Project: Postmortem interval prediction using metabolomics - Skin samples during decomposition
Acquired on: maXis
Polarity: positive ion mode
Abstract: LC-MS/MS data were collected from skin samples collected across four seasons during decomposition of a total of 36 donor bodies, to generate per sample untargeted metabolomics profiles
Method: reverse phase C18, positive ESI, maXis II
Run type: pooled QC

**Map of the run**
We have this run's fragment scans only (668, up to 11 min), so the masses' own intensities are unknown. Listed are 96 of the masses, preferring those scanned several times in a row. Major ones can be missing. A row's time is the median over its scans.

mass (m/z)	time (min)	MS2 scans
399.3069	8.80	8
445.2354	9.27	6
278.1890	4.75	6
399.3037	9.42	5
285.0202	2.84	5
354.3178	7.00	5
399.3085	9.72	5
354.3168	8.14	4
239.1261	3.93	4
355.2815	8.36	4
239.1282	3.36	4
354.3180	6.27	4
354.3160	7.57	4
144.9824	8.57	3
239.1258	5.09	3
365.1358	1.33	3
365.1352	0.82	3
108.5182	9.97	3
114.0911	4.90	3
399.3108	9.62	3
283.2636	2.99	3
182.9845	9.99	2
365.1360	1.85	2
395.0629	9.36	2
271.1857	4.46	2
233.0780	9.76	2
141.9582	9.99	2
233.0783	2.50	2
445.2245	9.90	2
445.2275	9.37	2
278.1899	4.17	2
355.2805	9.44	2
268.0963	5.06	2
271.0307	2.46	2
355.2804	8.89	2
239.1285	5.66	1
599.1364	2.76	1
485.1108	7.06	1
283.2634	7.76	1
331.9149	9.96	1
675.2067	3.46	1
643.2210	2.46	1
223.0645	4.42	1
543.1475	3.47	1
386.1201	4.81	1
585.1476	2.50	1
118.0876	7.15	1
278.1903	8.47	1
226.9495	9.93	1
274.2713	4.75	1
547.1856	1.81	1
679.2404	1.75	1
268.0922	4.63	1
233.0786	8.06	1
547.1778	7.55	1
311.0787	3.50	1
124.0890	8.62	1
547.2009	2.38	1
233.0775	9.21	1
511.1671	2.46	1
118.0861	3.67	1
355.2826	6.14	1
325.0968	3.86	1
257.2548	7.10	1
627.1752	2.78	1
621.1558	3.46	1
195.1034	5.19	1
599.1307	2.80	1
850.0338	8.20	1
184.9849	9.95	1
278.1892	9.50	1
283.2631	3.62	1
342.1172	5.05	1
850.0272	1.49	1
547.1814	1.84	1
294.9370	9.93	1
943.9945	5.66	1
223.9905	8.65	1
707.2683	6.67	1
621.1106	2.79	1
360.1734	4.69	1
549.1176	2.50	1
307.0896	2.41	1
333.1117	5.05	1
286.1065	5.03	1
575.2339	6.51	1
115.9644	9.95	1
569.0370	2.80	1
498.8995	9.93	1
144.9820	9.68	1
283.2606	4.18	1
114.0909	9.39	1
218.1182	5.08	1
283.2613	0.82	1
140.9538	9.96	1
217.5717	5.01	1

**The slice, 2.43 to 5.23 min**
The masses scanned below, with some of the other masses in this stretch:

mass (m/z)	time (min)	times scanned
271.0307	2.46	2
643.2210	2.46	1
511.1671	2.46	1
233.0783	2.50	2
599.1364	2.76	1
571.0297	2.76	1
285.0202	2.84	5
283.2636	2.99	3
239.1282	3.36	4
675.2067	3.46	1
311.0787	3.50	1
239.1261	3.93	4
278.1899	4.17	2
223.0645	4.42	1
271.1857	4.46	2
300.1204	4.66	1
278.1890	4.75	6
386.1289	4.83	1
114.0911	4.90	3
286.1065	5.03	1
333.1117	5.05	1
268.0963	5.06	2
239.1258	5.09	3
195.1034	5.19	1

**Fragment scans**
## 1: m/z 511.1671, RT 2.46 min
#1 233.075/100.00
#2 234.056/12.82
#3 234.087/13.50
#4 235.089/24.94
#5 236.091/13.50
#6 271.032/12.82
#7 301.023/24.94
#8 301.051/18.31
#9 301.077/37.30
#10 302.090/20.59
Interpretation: Tentative formulas, best first: C24H28N2NaO9+ 0.09.

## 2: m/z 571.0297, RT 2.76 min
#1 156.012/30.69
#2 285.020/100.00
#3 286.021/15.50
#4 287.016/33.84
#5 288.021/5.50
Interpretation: Best ion formula, uncertain: C20H19Cl2N8O4S2+. What was isolated is the M+2 isotope of that ion. Confidence 0.73.

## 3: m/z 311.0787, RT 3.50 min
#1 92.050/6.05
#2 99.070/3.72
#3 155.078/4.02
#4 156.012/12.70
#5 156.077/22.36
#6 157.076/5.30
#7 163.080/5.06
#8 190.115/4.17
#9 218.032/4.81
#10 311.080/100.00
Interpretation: [M+H]+ of C12H14N4O4S; best candidate, uncertain: Sulfadimethoxine, COc1cc(NS(=O)(=O)c2ccc(N)cc2)nc(OC)n1. Confidence 0.56.
Assigned peaks: 92.050: C6H6N+; 156.012: C6H6NO2S+; 156.077: C6H10N3O2+; 157.076: C10H9N2+; 311.080: C12H15N4O4S+ precursor
Structure candidates for C12H14N4O4S [M+H]+, most likely first: Sulfadimethoxine, COc1cc(NS(=O)(=O)c2ccc(N)cc2)nc(OC)n1: 56%; Sulfadoxine, COc1ncnc(NS(=O)(=O)c2ccc(N)cc2)c1OC: 8%; sulphamoprine, COc1cc(OC)nc(NS(=O)(=O)c2ccc(N)cc2)n1: 3%; other: 33%

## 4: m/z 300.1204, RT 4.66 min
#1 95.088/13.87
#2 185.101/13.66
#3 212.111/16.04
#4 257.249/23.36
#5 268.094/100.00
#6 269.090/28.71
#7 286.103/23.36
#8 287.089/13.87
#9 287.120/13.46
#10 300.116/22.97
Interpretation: Best ion formula, uncertain: C17H18NO4+. A better scan would help confirm this. Some main peaks are unassigned, so the spectrum may be mixed.

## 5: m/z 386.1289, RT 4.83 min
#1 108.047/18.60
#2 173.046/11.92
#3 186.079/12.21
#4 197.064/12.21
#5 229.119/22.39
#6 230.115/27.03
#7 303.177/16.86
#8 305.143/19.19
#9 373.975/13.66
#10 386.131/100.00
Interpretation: Tentative formulas, best first: C16H25N3O4PS+ 0.10.

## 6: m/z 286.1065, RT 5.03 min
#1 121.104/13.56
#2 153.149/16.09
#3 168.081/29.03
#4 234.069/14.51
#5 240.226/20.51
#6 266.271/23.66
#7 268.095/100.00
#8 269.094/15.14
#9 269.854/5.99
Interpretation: C16H16NO4+; most likely C16H15NO4 as [M+H]+. No structure assigned. Confidence 0.82.
Assigned peaks: 168.081: C12H10N+; 268.095: C16H14NO3+
Structure candidates for C16H15NO4 [M+H]+, most likely first: Coumarin 343, O=C(O)c1cc2cc3c4c(c2oc1=O)CCCN4CCC3: 50%; other: 50%

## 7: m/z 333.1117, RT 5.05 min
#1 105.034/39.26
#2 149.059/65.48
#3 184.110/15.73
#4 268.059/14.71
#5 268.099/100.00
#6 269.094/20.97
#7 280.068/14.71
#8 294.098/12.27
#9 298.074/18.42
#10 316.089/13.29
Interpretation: Mass differences fit H2O + NH3 to 298.074. Tentative formulas, best first: C13H21N2O6S+ 0.31.

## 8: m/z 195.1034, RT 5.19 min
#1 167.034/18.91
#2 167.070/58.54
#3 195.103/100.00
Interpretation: C11H15O3+; most likely C11H14O3 as [M+H]+. No structure assigned. A better scan would help confirm this. Confidence 0.73.
Assigned peaks: 167.070: C9H11O3+; 195.103: C11H15O3+ precursor
Structure candidates for C11H14O3 [M+H]+, most likely first: ethyl (1R,5R)-8-oxobicyclo[3.2.1]oct-2-ene-1-carboxylate, CCOC(=O)C12C=CCC(CC1)C2=O: 12%; other: 88%

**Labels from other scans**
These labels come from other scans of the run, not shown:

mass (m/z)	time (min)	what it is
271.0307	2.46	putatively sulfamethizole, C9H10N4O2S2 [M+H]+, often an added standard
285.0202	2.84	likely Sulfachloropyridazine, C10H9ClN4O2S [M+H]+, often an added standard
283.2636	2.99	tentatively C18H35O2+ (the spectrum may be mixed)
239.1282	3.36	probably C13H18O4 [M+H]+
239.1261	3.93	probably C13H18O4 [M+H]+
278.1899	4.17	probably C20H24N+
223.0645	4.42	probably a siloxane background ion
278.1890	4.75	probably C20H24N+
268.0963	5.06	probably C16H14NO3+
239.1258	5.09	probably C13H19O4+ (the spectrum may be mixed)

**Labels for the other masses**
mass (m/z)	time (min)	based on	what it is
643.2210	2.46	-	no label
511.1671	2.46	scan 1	no label
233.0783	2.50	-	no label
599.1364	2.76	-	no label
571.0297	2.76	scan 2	perhaps an isotope peak of C20H19Cl2N8O4S2+
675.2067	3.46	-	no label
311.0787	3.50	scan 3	tentatively Sulfadimethoxine, C12H14N4O4S [M+H]+, often an added standard
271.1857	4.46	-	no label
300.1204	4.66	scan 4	tentatively C17H18NO4+ (the spectrum may be mixed)
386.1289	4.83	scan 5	no label
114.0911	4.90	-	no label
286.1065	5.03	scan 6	probably C16H15NO4 [M+H]+
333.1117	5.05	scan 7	no label
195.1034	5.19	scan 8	probably C11H14O3 [M+H]+